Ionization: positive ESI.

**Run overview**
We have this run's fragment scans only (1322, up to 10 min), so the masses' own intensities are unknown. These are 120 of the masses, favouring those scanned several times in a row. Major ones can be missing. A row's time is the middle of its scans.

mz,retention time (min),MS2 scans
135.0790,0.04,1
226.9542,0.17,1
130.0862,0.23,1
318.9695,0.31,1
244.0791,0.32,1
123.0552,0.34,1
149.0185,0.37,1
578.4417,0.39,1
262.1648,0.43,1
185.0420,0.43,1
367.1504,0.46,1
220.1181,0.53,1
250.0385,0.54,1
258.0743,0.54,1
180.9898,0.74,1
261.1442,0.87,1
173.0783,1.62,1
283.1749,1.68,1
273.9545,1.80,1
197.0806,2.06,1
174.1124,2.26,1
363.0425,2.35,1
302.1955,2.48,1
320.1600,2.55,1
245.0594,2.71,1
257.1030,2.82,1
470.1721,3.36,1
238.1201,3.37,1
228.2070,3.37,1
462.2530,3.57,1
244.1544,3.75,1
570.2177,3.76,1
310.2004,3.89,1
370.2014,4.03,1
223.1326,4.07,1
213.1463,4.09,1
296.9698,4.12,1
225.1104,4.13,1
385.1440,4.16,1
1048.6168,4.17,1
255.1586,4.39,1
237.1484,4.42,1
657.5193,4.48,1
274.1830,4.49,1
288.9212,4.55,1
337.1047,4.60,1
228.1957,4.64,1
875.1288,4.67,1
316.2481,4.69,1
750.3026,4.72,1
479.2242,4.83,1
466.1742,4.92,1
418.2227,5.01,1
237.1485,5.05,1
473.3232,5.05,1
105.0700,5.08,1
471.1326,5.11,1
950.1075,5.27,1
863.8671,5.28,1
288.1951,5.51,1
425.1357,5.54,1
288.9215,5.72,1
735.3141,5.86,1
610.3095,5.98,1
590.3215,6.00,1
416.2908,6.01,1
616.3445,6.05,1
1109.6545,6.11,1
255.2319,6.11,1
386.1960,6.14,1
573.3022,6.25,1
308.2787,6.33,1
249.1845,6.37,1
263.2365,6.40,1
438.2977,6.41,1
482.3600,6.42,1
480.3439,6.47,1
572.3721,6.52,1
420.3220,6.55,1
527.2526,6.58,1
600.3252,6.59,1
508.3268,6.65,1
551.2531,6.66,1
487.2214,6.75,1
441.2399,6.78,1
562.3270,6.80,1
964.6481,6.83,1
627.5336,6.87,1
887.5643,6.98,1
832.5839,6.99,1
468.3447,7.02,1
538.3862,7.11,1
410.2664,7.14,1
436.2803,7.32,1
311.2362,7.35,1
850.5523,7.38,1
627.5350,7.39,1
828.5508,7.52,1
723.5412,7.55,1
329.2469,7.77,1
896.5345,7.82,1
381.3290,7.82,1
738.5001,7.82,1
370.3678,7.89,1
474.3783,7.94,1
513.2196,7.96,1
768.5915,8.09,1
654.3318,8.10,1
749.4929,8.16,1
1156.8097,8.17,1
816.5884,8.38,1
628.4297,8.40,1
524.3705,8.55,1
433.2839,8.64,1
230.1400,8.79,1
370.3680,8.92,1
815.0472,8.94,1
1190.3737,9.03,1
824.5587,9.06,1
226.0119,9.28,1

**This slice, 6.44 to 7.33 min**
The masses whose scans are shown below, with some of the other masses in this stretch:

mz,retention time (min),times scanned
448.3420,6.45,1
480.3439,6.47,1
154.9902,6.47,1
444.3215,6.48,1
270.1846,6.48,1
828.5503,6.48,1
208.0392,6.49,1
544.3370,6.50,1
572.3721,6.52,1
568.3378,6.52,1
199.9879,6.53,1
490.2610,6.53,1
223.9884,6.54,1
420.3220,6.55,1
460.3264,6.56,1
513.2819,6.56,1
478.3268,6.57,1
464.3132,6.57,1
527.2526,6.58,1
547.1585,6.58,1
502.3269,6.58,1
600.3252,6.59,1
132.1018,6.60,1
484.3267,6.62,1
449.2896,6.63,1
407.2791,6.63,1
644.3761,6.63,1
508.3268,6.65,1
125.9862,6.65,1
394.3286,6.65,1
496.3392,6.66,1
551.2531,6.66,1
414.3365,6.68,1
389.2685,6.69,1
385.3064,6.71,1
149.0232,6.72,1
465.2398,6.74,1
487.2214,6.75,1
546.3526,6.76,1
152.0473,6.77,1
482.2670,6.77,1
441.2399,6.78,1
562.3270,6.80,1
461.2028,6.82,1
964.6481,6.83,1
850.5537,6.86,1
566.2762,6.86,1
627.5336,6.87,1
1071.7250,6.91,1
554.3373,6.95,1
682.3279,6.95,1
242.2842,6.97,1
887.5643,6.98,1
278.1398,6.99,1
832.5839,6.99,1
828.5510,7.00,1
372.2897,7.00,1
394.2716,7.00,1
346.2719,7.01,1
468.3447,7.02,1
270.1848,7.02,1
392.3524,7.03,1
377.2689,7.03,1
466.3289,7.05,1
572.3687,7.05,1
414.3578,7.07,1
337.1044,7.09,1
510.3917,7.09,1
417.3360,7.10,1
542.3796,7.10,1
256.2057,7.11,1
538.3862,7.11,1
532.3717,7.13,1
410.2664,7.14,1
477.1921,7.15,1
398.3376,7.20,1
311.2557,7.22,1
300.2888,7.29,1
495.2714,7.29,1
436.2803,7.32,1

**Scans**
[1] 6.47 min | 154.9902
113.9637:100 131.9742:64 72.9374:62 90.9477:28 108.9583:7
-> Likely inorganic or metal-containing ion.

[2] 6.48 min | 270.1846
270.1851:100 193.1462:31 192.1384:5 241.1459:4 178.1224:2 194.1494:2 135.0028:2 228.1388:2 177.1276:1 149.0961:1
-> Ion formula probably C18H24NO+. This scan alone may not settle the call.
Annotated peaks:
  270.1851 C18H24NO+ (precursor)
  241.1459 C16H19NO+•
  228.1388 C15H18NO+ (loss of C3H6)
  193.1462 C12H19NO+•
  192.1384 C12H18NO+ (loss of C6H6)
  178.1224 C11H16NO+ (loss of C7H8)
  177.1276 C12H17O+ (loss of C6H7N)

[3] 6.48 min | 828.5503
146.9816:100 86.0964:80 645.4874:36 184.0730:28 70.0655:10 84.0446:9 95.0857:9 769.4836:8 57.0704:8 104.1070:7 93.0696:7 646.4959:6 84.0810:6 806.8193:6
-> Likely the lipid PC 38:6 (C46H80NO8P, [M+Na]+).
Annotated peaks:
  146.9816 C2H5NaO4P+
  104.1070 C5H14NO+
  95.0857 C7H11+
  93.0696 C7H9+
  86.0964 C5H12N+
  84.0810 C5H10N+
  84.0446 C4H6NO+
  70.0655 C4H8N+
  57.0704 C4H9+

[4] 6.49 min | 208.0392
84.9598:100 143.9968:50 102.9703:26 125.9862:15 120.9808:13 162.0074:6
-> Likely calcium adduct ion: CaC7H10N3O2+.

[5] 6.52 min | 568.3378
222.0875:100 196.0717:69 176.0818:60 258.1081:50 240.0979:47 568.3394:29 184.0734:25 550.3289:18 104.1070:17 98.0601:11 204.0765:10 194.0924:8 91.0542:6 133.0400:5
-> Ion formula probably C30H51NO7P+. This scan alone may not settle the call.

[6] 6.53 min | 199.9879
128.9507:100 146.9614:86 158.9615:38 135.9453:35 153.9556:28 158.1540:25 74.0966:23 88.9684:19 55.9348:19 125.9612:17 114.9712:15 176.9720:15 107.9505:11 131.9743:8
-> Likely inorganic or metal-containing ion.

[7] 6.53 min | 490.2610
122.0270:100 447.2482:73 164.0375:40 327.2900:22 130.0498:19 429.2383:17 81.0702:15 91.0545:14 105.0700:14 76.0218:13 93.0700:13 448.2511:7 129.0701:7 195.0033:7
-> Small ions: 130.0498 C5H8NO3+, 129.0701 C10H9+, 105.0700 C8H9+, 93.0700 C7H9+, 91.0545 C7H7+, 81.0702 C6H9+. No formula scored well. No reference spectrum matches.

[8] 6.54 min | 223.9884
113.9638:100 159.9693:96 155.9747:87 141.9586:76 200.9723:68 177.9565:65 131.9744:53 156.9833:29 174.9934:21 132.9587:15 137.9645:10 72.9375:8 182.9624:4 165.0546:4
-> Likely inorganic or metal-containing ion.

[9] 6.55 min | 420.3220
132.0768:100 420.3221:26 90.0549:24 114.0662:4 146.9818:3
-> Ranked ion formulas (unconfirmed): C24H42N3O3+, score 0.81. The first would be C24H41N3O3 as [M+H]+. If C24H42N3O3+: fragment formulas: 132.0768 C4H10N3O2+, 114.0662 C4H8N3O+, 90.0549 C3H8NO2+. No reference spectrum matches.

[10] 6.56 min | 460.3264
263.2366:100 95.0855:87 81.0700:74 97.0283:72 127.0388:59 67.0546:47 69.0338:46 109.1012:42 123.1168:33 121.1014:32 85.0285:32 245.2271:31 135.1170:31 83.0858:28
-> A weak lead: FA 18:2 ester of glucose, C24H42O7, [M+NH4]+.
Annotated peaks:
  263.2366 C18H31O+
  245.2271 C18H29+
  135.1170 C10H15+
  127.0388 C6H7O3+
  123.1168 C9H15+
  121.1014 C9H13+
  109.1012 C8H13+
  97.0283 C5H5O2+
  95.0855 C7H11+
  85.0285 C4H5O2+
  83.0858 C6H11+
  81.0700 C6H9+
  69.0338 C4H5O+
  67.0546 C5H7+

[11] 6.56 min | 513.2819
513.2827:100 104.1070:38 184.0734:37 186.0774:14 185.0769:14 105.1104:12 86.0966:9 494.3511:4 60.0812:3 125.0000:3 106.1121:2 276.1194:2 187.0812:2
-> Small ions: 104.1070 C5H14NO+, 86.0966 C5H12N+, 60.0812 C3H10N+. No formula scored well. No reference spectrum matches.

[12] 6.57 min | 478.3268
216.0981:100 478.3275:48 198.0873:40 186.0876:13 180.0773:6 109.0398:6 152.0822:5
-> Ranked ion formulas (unconfirmed): C26H44N3O5+, score 0.84. The first would be C26H43N3O5 as [M+H]+. If C26H44N3O5+: peaks explained: 216.0981 C8H14N3O4+, 198.0873 C8H12N3O3+, 186.0876 C7H12N3O3+, 180.0773 C8H10N3O2+, 152.0822 C7H10N3O+, 109.0398 C5H5N2O+. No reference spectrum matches.

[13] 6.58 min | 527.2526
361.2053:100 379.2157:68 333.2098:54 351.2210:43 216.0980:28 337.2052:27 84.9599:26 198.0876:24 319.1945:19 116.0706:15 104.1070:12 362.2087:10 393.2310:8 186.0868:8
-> Mass differences fit C6H8O6 to 351.2210. Small ions: 116.0706 C5H10NO2+, 104.1070 C5H14NO+. No formula scored well. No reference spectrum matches.

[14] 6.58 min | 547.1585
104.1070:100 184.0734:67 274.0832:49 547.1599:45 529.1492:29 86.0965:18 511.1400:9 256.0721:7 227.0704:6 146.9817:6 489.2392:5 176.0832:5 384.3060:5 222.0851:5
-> Mass differences fit H2O to 529.1492. Small ions: 104.1070 C5H14NO+, 86.0965 C5H12N+. No formula scored well. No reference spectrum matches.

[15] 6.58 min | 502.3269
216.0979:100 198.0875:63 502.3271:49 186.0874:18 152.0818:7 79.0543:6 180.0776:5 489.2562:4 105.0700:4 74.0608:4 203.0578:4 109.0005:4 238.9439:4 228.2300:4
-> Composition C24H50NNaO6P+; not identified further. This scan alone may not settle the call.

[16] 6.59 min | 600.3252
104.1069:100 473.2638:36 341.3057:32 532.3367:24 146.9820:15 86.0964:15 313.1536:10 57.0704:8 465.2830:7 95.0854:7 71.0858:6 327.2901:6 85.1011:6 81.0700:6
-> Small ions: 104.1069 C5H14NO+, 95.0854 C7H11+, 86.0964 C5H12N+, 85.1011 C6H13+, 81.0700 C6H9+, 71.0858 C5H11+, 57.0704 C4H9+. No formula scored well. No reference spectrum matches.

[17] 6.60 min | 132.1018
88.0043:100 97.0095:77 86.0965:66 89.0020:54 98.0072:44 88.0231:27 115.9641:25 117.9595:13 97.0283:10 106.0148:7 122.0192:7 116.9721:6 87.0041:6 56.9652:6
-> Composition C6H14NO2+; not identified further. Much of the strong signal is not assigned to this ion.

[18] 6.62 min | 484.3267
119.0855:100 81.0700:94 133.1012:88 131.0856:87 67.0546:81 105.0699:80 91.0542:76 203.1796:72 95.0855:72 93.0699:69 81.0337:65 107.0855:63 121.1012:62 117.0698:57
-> C26H46NO7+; most likely C26H42O7 as [M+NH4]+. No structure assigned.
Annotated peaks:
  203.1796 C15H23+
  133.1012 C10H13+
  131.0856 C10H11+
  121.1012 C9H13+
  119.0855 C9H11+
  117.0698 C9H9+
  107.0855 C8H11+
  105.0699 C8H9+
  95.0855 C7H11+
  93.0699 C7H9+
  91.0542 C7H7+
  81.0700 C6H9+
  81.0337 C5H5O+
  67.0546 C5H7+

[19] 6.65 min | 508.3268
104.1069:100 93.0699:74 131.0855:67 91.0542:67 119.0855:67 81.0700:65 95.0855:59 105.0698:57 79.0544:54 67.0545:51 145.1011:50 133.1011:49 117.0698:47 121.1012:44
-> Ion formula probably C28H46NO7+.
Annotated peaks:
  145.1011 C11H13+
  133.1011 C10H13+
  131.0855 C10H11+
  121.1012 C9H13+
  119.0855 C9H11+
  117.0698 C9H9+
  105.0698 C8H9+
  104.1069 C5H14NO+
  95.0855 C7H11+
  93.0699 C7H9+
  91.0542 C7H7+
  81.0700 C6H9+
  79.0544 C6H7+
  67.0545 C5H7+

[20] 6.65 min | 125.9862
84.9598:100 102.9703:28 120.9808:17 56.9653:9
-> Likely calcium adduct ion: CaC3H4NO2+.

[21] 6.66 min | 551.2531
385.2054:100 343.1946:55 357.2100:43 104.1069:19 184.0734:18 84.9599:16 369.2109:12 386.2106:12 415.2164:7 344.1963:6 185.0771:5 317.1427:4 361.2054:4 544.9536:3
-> Small ions: 104.1069 C5H14NO+. Ranked ion formulas (unconfirmed): C26H39N4O7S+, score 0.12. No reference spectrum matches.

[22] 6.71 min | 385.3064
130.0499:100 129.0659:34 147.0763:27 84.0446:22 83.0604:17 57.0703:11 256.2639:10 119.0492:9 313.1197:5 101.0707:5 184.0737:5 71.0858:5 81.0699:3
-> Likely Gln-C16:0, CCCCCCCCCCCCCCCC(=O)NC(CCC(N)=O)C(=O)O or a close isomer (C21H40N2O4, [M+H]+). Likely class: Carboxylic acids and derivatives.
Annotated peaks:
  256.2639 C16H34NO+
  147.0763 C5H11N2O3+
  130.0499 C5H8NO3+
  129.0659 C5H9N2O2+
  119.0492 C8H7O+
  101.0707 C4H9N2O+
  84.0446 C4H6NO+
  83.0604 C4H7N2+
  71.0858 C5H11+
  57.0703 C4H9+

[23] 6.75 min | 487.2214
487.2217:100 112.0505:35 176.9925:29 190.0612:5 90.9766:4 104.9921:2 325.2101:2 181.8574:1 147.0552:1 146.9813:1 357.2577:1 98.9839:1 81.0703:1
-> Ion formula probably C22H41KO7P+. This ion alone may not settle the call.

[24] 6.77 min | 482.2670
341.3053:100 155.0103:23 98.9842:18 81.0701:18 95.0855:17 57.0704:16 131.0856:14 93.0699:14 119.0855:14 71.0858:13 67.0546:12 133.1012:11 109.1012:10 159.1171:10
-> Small ions: 159.1171 C12H15+, 133.1012 C10H13+, 131.0856 C10H11+, 119.0855 C9H11+, 109.1012 C8H13+, 95.0855 C7H11+, 93.0699 C7H9+, 81.0701 C6H9+, 71.0858 C5H11+, 67.0546 C5H7+, 57.0704 C4H9+. Ranked ion formulas (unconfirmed): C25H41NO6P+, score 0.23. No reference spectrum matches.

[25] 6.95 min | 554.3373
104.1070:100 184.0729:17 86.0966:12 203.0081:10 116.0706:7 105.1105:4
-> Small ions: 116.0706 C5H10NO2+, 104.1070 C5H14NO+, 86.0966 C5H12N+. No formula scored well. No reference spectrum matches.

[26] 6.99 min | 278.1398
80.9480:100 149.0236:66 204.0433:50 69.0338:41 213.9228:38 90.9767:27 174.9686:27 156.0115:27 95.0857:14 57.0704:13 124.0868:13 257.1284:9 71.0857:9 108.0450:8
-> Small ions: 108.0450 C6H6NO+, 95.0857 C7H11+, 71.0857 C5H11+, 69.0338 C4H5O+, 57.0704 C4H9+. No formula scored well. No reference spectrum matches.

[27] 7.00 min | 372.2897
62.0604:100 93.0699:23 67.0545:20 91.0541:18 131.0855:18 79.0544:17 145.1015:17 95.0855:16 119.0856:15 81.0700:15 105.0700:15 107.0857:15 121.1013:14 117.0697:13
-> N-acylethanolamine; NAE 22:6; C24H37NO2; [M+H]+.
Annotated peaks:
  145.1015 C11H13+
  131.0855 C10H11+
  121.1013 C9H13+
  119.0856 C9H11+
  117.0697 C9H9+
  107.0857 C8H11+
  105.0700 C8H9+
  95.0855 C7H11+
  93.0699 C7H9+
  91.0541 C7H7+
  81.0700 C6H9+
  79.0544 C6H7+
  67.0545 C5H7+
  62.0604 C2H8NO+

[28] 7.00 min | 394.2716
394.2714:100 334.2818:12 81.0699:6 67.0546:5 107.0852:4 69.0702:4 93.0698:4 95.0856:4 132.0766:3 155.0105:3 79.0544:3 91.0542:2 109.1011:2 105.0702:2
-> Elutes with scan 27, and the two masses fit one molecule, C24H37NO2, as [M+H]+ there and [M+Na]+ here. Going by this scan only: Ion formula probably C19H41NO5P+. This scan alone may not settle the call.
Chance of each structure for C19H40NO5P [M+H]+:
  27% 2-amino-3-[hexadecyl(hydroxy)phosphoryl]oxypropanoic acid, CCCCCCCCCCCCCCCCP(=O)(O)OCC(N)C(=O)O
  73% something else
Annotated peaks:
  394.2714 C19H41NO5P+ (precursor)
  155.0105 C3H8O5P+
  109.1011 C8H13+
  107.0852 C8H11+
  105.0702 C8H9+
  95.0856 C7H11+
  93.0698 C7H9+
  91.0542 C7H7+
  81.0699 C6H9+
  79.0544 C6H7+
  69.0702 C5H9+
  67.0546 C5H7+

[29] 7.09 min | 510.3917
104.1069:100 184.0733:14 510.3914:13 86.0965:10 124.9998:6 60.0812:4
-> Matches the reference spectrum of LPC O-18:0: C26H56NO6P, ion [M+H]+. Branching and the place of the chain on the backbone are not determined.
Annotated peaks:
  510.3914 C26H57NO6P+ (precursor)
  184.0733 C5H15NO4P+
  124.9998 C2H6O4P+
  104.1069 C5H14NO+
  86.0965 C5H12N+
  60.0812 C3H10N+

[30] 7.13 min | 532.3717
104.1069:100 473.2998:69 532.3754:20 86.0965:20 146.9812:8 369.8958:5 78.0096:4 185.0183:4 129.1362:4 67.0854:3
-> Elutes with scan 29, and the two masses fit one molecule, C26H56NO6P, as [M+H]+ there and [M+Na]+ here. Likely the lipid LPC O-18:0 (C26H56NO6P, [M+Na]+).
Annotated peaks:
  532.3754 C26H56NNaO6P+ (precursor)
  473.2998 C23H47NaO6P+ (loss of C3H9N)
  146.9812 C2H5NaO4P+
  104.1069 C5H14NO+
  86.0965 C5H12N+

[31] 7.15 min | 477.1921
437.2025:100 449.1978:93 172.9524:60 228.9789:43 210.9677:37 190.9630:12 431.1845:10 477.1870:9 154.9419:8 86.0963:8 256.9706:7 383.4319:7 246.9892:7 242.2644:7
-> Mass differences fit CO to 449.1978. Small ions: 86.0963 C5H12N+. No formula scored well. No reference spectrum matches.

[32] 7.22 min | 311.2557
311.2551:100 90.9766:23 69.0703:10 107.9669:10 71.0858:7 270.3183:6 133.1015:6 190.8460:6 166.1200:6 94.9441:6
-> Small ions: 71.0858 C5H11+, 69.0703 C5H9+. No formula scored well. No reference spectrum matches.

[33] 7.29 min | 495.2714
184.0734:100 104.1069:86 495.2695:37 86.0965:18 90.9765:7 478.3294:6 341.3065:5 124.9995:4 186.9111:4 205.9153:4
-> Small ions: 104.1069 C5H14NO+, 86.0965 C5H12N+. No formula scored well. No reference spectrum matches.

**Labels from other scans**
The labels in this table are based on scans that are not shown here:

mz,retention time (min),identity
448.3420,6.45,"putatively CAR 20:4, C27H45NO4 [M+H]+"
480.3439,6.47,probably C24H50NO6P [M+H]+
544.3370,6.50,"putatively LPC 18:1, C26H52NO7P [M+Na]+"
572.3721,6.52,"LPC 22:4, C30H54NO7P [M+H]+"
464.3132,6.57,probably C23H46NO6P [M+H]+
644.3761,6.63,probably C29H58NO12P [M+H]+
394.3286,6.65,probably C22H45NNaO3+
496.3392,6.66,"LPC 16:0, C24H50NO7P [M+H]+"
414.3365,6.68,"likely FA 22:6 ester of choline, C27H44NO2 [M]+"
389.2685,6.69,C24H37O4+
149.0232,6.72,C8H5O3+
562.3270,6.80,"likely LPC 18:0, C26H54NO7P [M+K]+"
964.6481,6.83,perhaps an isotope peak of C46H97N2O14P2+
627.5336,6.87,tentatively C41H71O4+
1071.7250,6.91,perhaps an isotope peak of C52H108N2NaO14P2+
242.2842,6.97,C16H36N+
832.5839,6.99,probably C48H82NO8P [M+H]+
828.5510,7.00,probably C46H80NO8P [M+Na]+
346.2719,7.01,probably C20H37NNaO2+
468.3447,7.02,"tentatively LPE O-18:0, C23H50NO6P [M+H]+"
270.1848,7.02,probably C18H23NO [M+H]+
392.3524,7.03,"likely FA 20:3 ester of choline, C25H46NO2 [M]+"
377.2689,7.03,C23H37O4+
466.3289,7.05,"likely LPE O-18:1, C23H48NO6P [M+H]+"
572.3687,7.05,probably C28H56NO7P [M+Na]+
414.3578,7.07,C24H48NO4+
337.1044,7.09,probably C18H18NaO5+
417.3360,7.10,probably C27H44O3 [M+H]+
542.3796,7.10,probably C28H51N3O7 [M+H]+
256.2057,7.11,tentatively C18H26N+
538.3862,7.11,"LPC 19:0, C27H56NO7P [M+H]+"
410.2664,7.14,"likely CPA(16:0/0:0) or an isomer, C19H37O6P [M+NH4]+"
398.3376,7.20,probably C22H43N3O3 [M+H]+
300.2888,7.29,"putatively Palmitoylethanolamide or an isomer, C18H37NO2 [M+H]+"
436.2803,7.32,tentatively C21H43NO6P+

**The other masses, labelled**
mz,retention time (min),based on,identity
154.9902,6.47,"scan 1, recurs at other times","probably an inorganic or metal-containing ion (perhaps background, or a peak's tail)"
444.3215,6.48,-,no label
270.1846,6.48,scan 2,tentatively C18H24NO+
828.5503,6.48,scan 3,"likely PC 38:6, C46H80NO8P [M+Na]+"
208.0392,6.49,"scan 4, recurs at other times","probably a calcium adduct ion (perhaps background, or a peak's tail)"
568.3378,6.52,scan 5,tentatively C30H51NO7P+
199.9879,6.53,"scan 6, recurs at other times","probably an inorganic or metal-containing ion (perhaps background, or a peak's tail)"
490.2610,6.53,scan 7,no label
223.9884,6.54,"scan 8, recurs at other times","probably an inorganic or metal-containing ion (perhaps background, or a peak's tail)"
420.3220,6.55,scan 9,no label
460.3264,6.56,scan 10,"tentatively FA 18:2 ester of glucose, C24H42O7 [M+NH4]+"
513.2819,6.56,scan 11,no label
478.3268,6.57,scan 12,no label
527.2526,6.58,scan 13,no label
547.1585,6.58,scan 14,no label
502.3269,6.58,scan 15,probably C24H50NNaO6P+
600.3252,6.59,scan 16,no label
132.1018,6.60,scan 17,probably C6H14NO2+ (the spectrum may be mixed)
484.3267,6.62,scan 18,probably C26H42O7 [M+NH4]+
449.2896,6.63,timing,probably [M+H-H2O]+ of the molecule that gives 484.3267 (C26H42O7)
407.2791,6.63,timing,probably [M+H-2H2O]+ of the molecule that gives 460.3264 (tentatively FA 18:2 ester of glucose)
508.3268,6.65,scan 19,tentatively C28H46NO7+
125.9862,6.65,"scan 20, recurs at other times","probably a calcium adduct ion (perhaps background, or a peak's tail)"
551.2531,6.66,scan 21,no label
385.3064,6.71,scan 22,"likely Gln-C16:0 or an isomer, C21H40N2O4 [M+H]+"
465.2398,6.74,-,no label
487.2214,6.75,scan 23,tentatively C22H41KO7P+
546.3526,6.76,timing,probably [M+Na]+ of the molecule that gives 562.3270 (likely LPC 18:0)
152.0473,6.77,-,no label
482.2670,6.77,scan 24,no label
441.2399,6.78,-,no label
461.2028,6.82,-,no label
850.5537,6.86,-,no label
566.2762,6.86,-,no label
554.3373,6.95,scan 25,no label
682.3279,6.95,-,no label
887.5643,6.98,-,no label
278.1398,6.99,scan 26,no label
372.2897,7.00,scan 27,"NAE 22:6, C24H37NO2 [M+H]+"
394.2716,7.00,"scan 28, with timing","tentatively C19H41NO5P+, though it may just be [M+Na]+ of the molecule that gives 372.2897 (NAE 22:6)"
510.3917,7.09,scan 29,"putatively LPC O-18:0, C26H56NO6P [M+H]+"
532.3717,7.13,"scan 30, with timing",probably [M+Na]+ of the molecule that gives 510.3917 (putatively LPC O-18:0)
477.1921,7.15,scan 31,no label
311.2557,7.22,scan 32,no label
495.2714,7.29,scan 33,no label

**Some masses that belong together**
- At 6.56 min, 2 masses probably come from one molecule, tentatively FA 18:2 ester of glucose (C24H42O7): 460.3264 [M+NH4]+ and 407.2791 [M+H-2H2O]+.
- At 6.62 min, 2 masses probably come from one molecule, C26H42O7: 484.3267 [M+NH4]+ and 449.2896 [M+H-H2O]+.
- At 6.80 min, 2 masses probably come from one molecule, likely LPC 18:0 (C26H54NO7P): 562.3270 [M+K]+ and 546.3526 [M+Na]+.
- At 7.09 min, 2 masses probably come from one molecule, putatively LPC O-18:0 (C26H56NO6P): 510.3917 [M+H]+ and 532.3717 [M+Na]+.